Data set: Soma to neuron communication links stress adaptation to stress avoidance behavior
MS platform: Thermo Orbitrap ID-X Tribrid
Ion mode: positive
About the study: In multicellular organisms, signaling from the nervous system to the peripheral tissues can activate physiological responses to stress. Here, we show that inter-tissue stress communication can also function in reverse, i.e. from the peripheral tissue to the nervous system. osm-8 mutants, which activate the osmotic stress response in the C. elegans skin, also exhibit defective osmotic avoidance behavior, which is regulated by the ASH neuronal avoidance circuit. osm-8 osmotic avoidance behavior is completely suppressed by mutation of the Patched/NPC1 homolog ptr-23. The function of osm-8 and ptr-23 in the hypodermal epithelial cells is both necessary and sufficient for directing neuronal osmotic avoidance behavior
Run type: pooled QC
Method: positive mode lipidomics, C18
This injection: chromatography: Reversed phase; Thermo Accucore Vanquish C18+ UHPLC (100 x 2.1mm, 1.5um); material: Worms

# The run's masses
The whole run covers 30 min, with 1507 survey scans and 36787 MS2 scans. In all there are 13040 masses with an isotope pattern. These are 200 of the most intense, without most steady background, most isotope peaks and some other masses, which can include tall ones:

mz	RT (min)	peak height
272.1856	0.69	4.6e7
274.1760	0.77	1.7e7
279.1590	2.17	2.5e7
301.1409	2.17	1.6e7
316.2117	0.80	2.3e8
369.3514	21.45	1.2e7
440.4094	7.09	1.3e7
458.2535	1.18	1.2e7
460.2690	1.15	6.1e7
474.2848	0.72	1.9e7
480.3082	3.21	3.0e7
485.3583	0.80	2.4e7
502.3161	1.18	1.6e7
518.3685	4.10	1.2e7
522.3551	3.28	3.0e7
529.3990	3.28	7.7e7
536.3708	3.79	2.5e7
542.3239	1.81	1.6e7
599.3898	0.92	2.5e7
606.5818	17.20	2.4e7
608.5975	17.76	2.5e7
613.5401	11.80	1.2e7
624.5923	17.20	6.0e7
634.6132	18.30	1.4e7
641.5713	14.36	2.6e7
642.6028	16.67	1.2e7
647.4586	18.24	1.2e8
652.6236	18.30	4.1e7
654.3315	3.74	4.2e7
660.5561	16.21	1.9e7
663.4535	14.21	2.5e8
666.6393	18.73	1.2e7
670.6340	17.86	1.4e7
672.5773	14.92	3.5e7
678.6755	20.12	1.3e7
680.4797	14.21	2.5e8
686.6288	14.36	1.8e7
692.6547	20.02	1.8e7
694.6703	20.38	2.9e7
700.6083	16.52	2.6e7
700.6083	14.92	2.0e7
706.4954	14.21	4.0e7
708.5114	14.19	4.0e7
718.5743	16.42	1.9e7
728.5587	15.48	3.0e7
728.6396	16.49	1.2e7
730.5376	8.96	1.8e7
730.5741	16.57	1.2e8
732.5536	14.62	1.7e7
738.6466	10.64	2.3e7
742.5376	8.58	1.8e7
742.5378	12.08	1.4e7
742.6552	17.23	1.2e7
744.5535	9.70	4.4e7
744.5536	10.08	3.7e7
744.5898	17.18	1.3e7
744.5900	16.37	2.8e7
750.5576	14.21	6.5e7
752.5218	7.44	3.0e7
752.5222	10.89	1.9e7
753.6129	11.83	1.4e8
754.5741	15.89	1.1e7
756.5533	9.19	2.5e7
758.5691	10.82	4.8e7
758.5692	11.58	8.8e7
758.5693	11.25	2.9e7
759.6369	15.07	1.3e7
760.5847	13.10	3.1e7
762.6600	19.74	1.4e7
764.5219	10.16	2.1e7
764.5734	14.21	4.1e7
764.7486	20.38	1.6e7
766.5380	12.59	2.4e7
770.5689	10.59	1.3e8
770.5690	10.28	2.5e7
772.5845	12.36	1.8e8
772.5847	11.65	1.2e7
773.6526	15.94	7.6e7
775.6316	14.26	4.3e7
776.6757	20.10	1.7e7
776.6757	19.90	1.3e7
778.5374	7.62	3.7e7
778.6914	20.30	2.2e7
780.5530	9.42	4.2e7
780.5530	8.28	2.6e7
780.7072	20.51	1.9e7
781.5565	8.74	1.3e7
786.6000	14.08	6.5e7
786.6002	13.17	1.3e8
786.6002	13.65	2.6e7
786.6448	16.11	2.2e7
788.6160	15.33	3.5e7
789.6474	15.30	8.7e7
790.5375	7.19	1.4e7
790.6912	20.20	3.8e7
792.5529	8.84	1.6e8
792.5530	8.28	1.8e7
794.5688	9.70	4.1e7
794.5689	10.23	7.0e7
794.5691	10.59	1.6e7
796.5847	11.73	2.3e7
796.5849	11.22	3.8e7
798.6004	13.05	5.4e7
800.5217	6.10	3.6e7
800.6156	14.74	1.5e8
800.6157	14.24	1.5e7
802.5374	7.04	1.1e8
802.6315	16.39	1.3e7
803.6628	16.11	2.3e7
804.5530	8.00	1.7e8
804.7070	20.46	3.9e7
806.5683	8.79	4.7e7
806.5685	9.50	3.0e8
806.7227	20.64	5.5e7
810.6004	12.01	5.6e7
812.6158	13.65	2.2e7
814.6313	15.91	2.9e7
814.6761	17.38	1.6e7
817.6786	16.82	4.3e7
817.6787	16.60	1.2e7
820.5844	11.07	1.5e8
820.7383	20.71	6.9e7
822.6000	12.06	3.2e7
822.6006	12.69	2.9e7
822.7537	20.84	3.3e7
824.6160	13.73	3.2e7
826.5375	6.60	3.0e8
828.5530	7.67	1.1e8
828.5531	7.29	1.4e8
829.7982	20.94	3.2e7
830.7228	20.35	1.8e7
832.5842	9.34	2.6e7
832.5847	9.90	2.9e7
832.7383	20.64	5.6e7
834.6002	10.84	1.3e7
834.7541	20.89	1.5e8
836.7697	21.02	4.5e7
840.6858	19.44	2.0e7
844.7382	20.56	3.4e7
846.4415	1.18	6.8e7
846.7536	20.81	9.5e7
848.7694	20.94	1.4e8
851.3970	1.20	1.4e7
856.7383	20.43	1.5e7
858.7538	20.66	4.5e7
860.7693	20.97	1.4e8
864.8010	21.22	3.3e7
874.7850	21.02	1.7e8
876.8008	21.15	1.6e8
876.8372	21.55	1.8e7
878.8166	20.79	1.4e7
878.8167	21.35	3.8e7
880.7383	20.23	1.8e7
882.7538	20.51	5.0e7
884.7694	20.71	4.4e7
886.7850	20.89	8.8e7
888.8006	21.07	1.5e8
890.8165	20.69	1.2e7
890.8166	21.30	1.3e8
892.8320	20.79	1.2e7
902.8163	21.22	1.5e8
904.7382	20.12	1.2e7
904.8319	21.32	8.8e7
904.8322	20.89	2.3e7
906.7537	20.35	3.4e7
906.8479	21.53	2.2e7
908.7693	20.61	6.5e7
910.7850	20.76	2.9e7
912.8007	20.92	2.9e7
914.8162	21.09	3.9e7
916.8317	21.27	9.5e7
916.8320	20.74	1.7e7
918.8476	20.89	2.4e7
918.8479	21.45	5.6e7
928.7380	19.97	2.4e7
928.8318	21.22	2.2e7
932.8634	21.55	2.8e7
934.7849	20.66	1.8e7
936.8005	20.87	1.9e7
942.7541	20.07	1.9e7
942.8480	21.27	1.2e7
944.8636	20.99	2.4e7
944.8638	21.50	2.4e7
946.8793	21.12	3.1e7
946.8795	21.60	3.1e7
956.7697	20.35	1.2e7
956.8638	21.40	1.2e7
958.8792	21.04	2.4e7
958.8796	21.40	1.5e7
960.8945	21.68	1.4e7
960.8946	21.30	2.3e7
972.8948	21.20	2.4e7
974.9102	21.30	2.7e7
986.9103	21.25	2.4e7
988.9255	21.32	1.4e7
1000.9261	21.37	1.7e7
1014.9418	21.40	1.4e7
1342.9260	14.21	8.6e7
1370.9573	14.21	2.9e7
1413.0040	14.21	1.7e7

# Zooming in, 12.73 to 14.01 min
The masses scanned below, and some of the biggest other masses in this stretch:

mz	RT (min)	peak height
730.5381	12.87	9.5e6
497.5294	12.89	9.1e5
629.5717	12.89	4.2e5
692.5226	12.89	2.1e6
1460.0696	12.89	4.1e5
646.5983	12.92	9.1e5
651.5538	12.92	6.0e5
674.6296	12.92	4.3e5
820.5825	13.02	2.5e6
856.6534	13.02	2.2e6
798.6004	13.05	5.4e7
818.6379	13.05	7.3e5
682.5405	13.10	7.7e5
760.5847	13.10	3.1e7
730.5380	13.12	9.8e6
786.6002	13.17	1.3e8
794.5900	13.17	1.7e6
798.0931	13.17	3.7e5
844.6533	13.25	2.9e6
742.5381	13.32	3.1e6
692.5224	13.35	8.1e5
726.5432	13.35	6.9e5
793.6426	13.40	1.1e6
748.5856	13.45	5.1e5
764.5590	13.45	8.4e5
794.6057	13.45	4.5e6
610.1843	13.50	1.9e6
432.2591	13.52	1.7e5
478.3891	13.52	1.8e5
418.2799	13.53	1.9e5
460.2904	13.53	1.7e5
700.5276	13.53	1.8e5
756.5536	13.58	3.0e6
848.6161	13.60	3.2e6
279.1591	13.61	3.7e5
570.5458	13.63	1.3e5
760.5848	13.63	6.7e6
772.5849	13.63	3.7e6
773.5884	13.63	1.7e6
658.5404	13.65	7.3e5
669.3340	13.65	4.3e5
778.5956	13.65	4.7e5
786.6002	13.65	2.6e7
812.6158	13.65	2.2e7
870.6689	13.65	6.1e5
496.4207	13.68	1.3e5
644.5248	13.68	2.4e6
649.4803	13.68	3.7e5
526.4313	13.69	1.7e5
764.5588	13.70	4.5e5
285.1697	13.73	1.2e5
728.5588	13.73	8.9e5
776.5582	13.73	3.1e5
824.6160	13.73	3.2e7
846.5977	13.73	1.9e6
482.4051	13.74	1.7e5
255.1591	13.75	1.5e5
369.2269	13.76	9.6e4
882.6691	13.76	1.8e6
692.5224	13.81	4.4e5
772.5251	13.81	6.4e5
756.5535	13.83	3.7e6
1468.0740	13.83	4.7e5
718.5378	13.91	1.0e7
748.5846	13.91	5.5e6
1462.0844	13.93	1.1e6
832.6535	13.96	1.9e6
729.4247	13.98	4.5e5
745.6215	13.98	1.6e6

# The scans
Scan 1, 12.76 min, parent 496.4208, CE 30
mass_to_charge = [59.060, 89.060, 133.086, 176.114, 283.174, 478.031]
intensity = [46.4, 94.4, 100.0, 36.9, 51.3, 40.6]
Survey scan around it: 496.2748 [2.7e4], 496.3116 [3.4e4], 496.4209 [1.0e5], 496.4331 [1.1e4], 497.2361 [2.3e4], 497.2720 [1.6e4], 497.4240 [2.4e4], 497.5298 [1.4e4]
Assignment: C26H58NO7+; most likely C26H54O7 as [M+NH4]+. No structure assigned. (p = 0.92).
Structure candidates for C26H54O7 [M+NH4]+, most likely first:
- 20% 3,6,9,12,15,18-Hexaoxadotriacontan-1-ol, CCCCCCCCCCCCCCOCCOCCOCCOCCOCCOCCO
- 80% other
Assigned peaks:
- 283.174 C12H27O7+

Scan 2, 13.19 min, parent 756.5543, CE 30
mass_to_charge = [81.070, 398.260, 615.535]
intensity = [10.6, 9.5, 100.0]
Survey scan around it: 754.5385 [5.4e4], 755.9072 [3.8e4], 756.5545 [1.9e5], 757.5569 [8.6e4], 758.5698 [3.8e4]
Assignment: Composition C42H79NO8P+; not identified further. (p = 0.92). Likely class: Glycerophospholipids.
Assigned peaks:
- 81.070 C6H9+
- 615.535 C40H71O4+ loss of C2H8NO4P

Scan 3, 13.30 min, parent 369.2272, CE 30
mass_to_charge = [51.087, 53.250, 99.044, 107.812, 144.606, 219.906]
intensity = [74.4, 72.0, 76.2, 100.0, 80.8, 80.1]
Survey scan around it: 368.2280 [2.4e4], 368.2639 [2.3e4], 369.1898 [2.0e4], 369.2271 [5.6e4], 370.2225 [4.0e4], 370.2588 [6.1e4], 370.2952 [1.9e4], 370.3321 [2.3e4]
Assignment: Tentative composition C20H33O6+. Another ion of the same compound would help confirm this. Some main peaks are unassigned, so the spectrum may be mixed.

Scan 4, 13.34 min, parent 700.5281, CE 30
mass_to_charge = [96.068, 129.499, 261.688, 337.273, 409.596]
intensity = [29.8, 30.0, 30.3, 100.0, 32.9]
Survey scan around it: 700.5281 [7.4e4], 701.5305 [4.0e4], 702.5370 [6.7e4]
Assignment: Tentative composition C39H75NO7P+. This scan alone may not settle the call. Some main peaks are unassigned, so the spectrum may be mixed.

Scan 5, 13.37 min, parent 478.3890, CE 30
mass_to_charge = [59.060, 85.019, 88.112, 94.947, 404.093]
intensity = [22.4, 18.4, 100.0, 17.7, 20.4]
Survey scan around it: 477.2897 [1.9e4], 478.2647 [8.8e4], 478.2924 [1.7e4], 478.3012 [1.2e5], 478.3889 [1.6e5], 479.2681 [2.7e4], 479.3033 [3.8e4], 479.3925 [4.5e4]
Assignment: Tentative composition C29H52NO4+. (p = 0.72) Likely class: Steroids and steroid derivatives. The spectrum may be mixed.
Assigned peaks:
- 88.112 C5H14N+

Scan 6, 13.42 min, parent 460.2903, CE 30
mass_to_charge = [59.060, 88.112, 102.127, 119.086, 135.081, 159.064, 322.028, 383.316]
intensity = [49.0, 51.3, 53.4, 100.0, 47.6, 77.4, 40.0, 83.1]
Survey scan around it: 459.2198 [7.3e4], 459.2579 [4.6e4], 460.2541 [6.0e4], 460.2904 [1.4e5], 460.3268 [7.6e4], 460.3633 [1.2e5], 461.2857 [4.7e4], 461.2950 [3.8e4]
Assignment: Tentative composition C23H42NO8+. The call may need more than this one scan. (p = 0.71) The spectrum may be mixed.
Assigned peaks:
- 119.086 C9H11+
- 135.081 C9H11O+
- 159.064 C7H11O4+

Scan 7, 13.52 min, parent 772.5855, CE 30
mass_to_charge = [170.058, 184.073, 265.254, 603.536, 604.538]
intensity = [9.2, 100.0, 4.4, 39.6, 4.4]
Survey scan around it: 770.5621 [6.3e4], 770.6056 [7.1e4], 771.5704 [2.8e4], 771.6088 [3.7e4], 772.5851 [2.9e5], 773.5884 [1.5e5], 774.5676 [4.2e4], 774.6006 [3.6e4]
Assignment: C43H83NO8P+; most likely C43H82NO8P as [M+H]+. No structure assigned. (p = 0.94). Likely class: Glycerophospholipids.
Structure candidates for C43H82NO8P [M+H]+, most likely first:
- 17% CCCCCCCCC=CCCCCCCCC(=O)OCC(COP(=O)(O)OCCN(C)C)OC(=O)CCCCCCCC=CCCCCCCCC
- 83% other
Assigned peaks:
- 170.058 C4H13NO4P+
- 184.073 C5H15NO4P+
- 603.536 C42H69NO+•

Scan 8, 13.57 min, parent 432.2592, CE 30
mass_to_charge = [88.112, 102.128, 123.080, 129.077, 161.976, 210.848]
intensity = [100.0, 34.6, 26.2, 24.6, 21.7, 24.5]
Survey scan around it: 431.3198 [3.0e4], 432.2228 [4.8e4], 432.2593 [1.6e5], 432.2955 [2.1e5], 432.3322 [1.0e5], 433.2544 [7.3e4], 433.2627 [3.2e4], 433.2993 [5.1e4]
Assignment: Small ions: 102.128 C6H16N+, 88.112 C5H14N+. The spectrum may be mixed.

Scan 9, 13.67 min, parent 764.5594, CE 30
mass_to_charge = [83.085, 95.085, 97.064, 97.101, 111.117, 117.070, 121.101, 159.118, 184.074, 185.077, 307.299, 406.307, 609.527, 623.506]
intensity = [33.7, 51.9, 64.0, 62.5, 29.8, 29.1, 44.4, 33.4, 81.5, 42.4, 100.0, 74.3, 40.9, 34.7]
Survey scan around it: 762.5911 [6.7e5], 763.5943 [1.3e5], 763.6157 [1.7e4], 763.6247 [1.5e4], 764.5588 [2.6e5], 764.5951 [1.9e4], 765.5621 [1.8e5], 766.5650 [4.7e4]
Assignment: [M+H]+ of PC O-36:6, C44H78NO7P (rule-based lipid annotation).
Assigned peaks:
- 83.085 C6H11+
- 95.085 C7H11+
- 97.064 C6H9O+
- 97.101 C7H13+
- 111.117 C8H15+
- 117.070 C9H9+
- 121.101 C9H13+
- 307.299 C21H39O+
- 406.307 C21H45NO4P+

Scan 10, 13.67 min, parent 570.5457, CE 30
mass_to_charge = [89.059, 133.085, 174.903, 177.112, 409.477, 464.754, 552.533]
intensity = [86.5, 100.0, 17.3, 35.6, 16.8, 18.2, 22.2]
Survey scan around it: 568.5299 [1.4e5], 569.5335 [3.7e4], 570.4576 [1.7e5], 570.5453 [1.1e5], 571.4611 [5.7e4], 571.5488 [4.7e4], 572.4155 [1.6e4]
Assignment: C35H72NO4+; most likely C35H71NO4 as [M+H]+. No structure assigned. (p = 0.89) Likely class: Sphingolipids. This scan alone may not settle the call. The spectrum may be mixed.
Assigned peaks:
- 409.477 C29H61+ loss of C6H11NO4
- 552.533 C35H70NO3+ loss of H2O

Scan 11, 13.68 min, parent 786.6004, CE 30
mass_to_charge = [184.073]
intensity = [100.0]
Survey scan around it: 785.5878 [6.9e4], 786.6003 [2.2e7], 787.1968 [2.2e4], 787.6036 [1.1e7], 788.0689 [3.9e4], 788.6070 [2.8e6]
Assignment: Composition C44H85NO8P+; not identified further. (p = 1.00). Likely class: Glycerophospholipids.
Assigned peaks:
- 184.073 C5H15NO4P+

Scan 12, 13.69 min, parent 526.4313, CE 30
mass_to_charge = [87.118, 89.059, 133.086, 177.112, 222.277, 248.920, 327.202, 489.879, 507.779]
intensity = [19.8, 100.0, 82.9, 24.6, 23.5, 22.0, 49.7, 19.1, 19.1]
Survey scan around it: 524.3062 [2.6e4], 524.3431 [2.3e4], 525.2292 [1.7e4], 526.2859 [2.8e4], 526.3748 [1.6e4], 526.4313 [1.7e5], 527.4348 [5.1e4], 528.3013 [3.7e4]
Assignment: C27H60NO8+; most likely C27H56O8 as [M+NH4]+. No structure assigned. (p = 0.95). Likely class: Organooxygen compounds.
Structure candidates for C27H56O8 [M+NH4]+, most likely first:
- 19% CCCCCCCCCCCCCOCCOCCOCCOCCOCCOCCOCCO
- 10% CCCCCCCCCCCC(C)OCCOCCOCCOCCOCCOCCOCCO (in silico)
- 71% other

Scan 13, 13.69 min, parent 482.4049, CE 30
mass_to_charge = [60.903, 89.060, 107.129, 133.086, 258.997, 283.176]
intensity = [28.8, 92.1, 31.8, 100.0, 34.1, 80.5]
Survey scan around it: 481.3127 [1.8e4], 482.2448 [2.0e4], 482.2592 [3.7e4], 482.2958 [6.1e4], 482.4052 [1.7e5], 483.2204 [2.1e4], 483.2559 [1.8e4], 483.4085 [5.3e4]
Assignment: C25H56NO7+; most likely C25H52O7 as [M+NH4]+. No structure assigned. (p = 0.89). Likely class: Organooxygen compounds. This scan alone may not settle the call.
Structure candidates for C25H52O7 [M+NH4]+, most likely first:
- 34% CCCCCCCCCCCCCOCCOCCOCCOCCOCCOCCO
- 66% other

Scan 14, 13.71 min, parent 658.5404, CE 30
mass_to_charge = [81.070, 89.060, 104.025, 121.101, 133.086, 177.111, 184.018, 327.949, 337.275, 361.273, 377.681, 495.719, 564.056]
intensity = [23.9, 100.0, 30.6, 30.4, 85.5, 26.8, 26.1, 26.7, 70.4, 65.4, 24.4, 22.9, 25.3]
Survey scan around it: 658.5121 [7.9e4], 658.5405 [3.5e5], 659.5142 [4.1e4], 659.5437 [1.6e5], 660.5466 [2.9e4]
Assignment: C41H72NO5+; most likely C41H68O5 as [M+NH4]+. No structure assigned. (p = 0.92). Likely class: Glycerolipids.
Assigned peaks:
- 81.070 C6H9+
- 104.025 C7H4O+•
- 121.101 C9H13+
- 361.273 C23H37O3+

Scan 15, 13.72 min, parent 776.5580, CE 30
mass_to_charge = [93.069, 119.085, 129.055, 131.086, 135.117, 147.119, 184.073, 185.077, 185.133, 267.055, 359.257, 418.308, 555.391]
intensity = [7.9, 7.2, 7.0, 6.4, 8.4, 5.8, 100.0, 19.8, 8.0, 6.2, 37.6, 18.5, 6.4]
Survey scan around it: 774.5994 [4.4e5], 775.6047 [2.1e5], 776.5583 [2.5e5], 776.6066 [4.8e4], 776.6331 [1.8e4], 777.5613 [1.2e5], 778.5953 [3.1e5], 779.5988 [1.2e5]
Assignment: Composition C45H79NO7P+; not identified further. (p = 0.98). Likely class: Glycerophospholipids.
Assigned peaks:
- 93.069 C7H9+
- 119.085 C9H11+
- 131.086 C10H11+
- 135.117 C10H15+
- 184.073 C5H15NO4P+
- 185.133 C14H17+
- 359.257 C23H35O3+
- 418.308 C22H45NO4P+

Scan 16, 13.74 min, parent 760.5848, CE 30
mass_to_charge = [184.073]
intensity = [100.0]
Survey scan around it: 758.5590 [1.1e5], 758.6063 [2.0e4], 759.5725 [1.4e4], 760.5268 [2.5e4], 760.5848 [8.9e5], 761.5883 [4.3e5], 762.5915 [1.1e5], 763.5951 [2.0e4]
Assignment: C42H83NO8P+; most likely C42H82NO8P as [M+H]+. No structure assigned. (p = 0.94). Likely class: Glycerophospholipids.
Assigned peaks:
- 184.073 C5H15NO4P+

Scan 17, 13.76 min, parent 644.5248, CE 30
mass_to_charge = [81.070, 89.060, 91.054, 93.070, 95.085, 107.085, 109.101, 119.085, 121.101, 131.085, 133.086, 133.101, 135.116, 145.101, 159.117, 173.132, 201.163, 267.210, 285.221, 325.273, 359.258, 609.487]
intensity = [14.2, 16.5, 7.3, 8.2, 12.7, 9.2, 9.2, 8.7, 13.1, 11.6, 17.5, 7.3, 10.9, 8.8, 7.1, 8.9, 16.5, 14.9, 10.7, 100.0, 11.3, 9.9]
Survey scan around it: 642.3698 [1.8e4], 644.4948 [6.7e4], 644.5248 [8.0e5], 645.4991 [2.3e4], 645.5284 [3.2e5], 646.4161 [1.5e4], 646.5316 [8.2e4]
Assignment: DG 17:1_20:5, C40H66O5, [M+NH4]+; diacylglycerol by its class-specific fragments.
Assigned peaks:
- 81.070 C6H9+
- 91.054 C7H7+
- 93.070 C7H9+
- 95.085 C7H11+
- 107.085 C8H11+
- 109.101 C8H13+
- 119.085 C9H11+
- 121.101 C9H13+
- 131.085 C10H11+
- 133.101 C10H13+
- 135.116 C10H15+
- 145.101 C11H13+
- 159.117 C12H15+
- 173.132 C13H17+
- 201.163 C15H21+
- 267.210 C20H27+
- 285.221 C20H29O+
- 325.273 C20H37O3+
- 359.258 C23H35O3+
- 609.487 C40H65O4+ loss of H2O + NH3

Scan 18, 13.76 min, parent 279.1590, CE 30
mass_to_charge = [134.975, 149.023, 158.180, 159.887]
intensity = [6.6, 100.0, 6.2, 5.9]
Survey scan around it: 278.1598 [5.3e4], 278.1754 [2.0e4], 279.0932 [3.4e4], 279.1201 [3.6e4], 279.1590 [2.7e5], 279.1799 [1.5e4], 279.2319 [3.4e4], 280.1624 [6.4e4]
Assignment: Composition C16H23O4+; not identified further. (p = 1.00). Likely class: Benzene and substituted derivatives.
Structure candidates for C16H22O4 [M+H]+, most likely first:
- 26% Dibutyl phthalate, CCCCOC(=O)c1ccccc1C(=O)OCCCC
- 6% Octyl hydrogen phthalate, CCCCCCCCOC(=O)c1ccccc1C(=O)O
- 6% Diisobutyl phthalate, CC(C)COC(=O)c1ccccc1C(=O)OCC(C)C
- 62% other
Assigned peaks:
- 149.023 C8H5O3+ loss of C8H18O

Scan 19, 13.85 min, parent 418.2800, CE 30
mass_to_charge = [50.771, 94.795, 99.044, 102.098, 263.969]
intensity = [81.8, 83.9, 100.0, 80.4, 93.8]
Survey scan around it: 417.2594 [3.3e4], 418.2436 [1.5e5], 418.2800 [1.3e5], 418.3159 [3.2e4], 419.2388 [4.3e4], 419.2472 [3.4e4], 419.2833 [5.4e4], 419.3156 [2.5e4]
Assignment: Tentative composition C21H40NO7+. This scan alone may not settle the call. Some main peaks are unassigned, so the spectrum may be mixed. The spectrum may be mixed.

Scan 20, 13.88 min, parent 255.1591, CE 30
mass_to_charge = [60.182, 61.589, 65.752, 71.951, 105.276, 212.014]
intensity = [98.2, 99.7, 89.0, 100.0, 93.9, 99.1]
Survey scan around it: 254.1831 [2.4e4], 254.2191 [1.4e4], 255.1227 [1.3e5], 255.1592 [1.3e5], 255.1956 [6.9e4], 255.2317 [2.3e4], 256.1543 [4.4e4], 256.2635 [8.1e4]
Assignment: Tentative composition C14H23O4+. This scan alone may not settle the call. Some main peaks are unassigned, so the spectrum may be mixed. The spectrum may be mixed.

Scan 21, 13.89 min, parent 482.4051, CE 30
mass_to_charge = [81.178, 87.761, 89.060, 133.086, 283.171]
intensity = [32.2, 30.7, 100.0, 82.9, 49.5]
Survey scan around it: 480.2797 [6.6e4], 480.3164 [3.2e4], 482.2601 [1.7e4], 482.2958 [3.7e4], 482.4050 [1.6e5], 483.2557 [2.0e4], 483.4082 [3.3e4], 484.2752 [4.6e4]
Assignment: C25H56NO7+; most likely C25H52O7 as [M+NH4]+. No structure assigned. (p = 0.98) Likely class: Organooxygen compounds.

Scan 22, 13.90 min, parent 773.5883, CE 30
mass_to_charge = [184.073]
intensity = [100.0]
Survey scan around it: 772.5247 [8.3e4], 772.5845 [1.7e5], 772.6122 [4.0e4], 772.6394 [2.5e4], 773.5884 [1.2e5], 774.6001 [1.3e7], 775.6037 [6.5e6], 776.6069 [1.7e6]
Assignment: Tentative composition C43H83NO8P+.

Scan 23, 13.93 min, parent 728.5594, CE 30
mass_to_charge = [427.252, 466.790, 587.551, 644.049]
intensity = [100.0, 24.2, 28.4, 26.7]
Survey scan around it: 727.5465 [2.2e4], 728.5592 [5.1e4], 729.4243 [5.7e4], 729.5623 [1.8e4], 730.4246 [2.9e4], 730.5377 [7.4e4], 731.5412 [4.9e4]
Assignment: Tentative composition C41H79NO7P+. This scan alone may not settle the call.

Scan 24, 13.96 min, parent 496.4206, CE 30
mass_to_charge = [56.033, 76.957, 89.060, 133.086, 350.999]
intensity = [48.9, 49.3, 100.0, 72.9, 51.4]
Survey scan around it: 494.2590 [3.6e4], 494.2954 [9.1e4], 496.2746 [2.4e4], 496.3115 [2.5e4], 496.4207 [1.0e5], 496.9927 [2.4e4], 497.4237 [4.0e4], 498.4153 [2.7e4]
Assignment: C26H58NO7+; most likely C26H54O7 as [M+NH4]+. No structure assigned. This scan alone may not settle the call. (p = 0.85).
Structure candidates for C26H54O7 [M+NH4]+, most likely first:
- 28% 3,6,9,12,15,18-Hexaoxadotriacontan-1-ol, CCCCCCCCCCCCCCOCCOCCOCCOCCOCCOCCO
- 5% CCCCCCCCCCCCC(C)OCCOCCOCCOCCOCCOCCO (in silico)
- 67% other

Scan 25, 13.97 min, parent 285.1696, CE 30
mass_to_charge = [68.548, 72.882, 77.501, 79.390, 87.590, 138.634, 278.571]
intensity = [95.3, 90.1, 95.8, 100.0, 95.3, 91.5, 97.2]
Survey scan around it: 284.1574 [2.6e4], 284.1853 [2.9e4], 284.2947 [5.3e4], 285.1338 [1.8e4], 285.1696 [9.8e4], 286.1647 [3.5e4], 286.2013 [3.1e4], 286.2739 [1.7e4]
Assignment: Tentative composition C15H25O5+. Another ion of the same compound would help confirm this. Some main peaks are unassigned, so the spectrum may be mixed.

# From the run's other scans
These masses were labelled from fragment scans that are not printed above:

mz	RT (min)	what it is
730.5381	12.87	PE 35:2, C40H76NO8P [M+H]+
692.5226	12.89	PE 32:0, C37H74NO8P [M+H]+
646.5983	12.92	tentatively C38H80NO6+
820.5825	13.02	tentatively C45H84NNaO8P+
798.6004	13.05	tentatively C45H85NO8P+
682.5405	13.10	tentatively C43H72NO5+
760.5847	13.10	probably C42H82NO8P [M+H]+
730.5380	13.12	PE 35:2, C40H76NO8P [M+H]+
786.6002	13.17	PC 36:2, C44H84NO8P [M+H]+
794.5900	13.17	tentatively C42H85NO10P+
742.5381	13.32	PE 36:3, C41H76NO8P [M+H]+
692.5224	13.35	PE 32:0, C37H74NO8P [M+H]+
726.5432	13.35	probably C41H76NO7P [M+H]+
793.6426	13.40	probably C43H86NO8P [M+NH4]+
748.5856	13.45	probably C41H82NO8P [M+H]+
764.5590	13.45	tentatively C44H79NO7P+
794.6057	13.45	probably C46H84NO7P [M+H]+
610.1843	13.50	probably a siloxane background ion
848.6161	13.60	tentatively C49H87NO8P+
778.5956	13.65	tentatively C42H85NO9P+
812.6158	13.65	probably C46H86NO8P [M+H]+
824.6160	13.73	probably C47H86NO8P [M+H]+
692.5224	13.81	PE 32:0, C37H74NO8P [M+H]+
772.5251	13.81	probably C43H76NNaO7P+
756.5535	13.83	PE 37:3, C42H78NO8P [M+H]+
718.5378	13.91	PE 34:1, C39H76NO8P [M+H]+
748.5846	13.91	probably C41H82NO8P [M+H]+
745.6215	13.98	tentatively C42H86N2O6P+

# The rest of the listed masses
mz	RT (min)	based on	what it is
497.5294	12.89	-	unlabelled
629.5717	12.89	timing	probably [M+H]+ of the molecule that gives 646.5983 (tentatively C38H76O6)
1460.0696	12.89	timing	probably [2M+H]+ of the molecule that gives 730.5381 (PE 35:2)
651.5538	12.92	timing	probably [M+Na]+ of the molecule that gives 646.5983 (tentatively C38H76O6)
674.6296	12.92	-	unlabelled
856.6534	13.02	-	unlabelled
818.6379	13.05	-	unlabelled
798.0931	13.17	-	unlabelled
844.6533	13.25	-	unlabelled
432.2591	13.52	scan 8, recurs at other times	unlabelled (perhaps background, or a peak's tail)
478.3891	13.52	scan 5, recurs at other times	tentatively C29H52NO4+ (the spectrum may be mixed) (perhaps background, or a peak's tail)
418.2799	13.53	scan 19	tentatively C21H40NO7+ (the spectrum may be mixed)
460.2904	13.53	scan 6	tentatively C23H42NO8+ (the spectrum may be mixed)
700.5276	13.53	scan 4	tentatively C39H75NO7P+ (the spectrum may be mixed)
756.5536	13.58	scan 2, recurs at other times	C42H79NO8P+ (perhaps background, or a peak's tail)
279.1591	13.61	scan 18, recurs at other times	C16H23O4+ (perhaps background, or a peak's tail)
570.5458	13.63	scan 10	probably C35H71NO4 [M+H]+ (the spectrum may be mixed)
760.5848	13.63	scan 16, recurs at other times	probably C42H82NO8P [M+H]+ (perhaps background, or a peak's tail)
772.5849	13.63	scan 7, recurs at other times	probably C43H82NO8P [M+H]+ (perhaps background, or a peak's tail)
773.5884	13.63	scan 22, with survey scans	probably an isotope peak of 772.5849
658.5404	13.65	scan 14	probably C41H68O5 [M+NH4]+
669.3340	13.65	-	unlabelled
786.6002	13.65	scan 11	C44H85NO8P+
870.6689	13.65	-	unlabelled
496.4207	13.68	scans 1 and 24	probably C26H54O7 [M+NH4]+
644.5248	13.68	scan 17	DG 17:1_20:5, C40H66O5 [M+NH4]+
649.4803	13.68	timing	probably [M+Na]+ of the molecule that gives 644.5248 (DG 17:1_20:5)
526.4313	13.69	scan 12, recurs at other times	probably C27H56O8 [M+NH4]+ (perhaps background, or a peak's tail)
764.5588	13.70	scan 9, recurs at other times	PC O-36:6, C44H78NO7P [M+H]+ (perhaps background, or a peak's tail)
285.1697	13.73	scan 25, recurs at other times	tentatively C15H25O5+ (the spectrum may be mixed) (perhaps background, or a peak's tail)
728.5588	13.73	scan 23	tentatively C41H79NO7P+
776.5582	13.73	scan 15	C45H79NO7P+
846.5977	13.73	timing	probably [M+Na]+ of the molecule that gives 824.6160 (C47H86NO8P)
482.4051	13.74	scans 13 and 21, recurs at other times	probably C25H52O7 [M+NH4]+ (perhaps background, or a peak's tail)
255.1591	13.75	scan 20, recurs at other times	tentatively C14H23O4+ (the spectrum may be mixed) (perhaps background, or a peak's tail)
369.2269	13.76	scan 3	tentatively C20H33O6+ (the spectrum may be mixed)
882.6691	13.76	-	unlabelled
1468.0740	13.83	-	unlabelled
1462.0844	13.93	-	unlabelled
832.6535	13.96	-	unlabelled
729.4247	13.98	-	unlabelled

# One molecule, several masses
- At 12.87 min, 2 masses probably come from one molecule, PE 35:2 (C40H76NO8P): 730.5381 [M+H]+ and 1460.0696 [2M+H]+.
- At 12.92 min, 3 masses probably come from one molecule, C38H76O6: 646.5983 [M+NH4]+, 629.5717 [M+H]+ and 651.5538 [M+Na]+.
- At 13.68 min, 2 masses probably come from one molecule, DG 17:1_20:5 (C40H66O5): 644.5248 [M+NH4]+ and 649.4803 [M+Na]+.
- At 13.73 min, 2 masses probably come from one molecule, C47H86NO8P: 824.6160 [M+H]+ and 846.5977 [M+Na]+.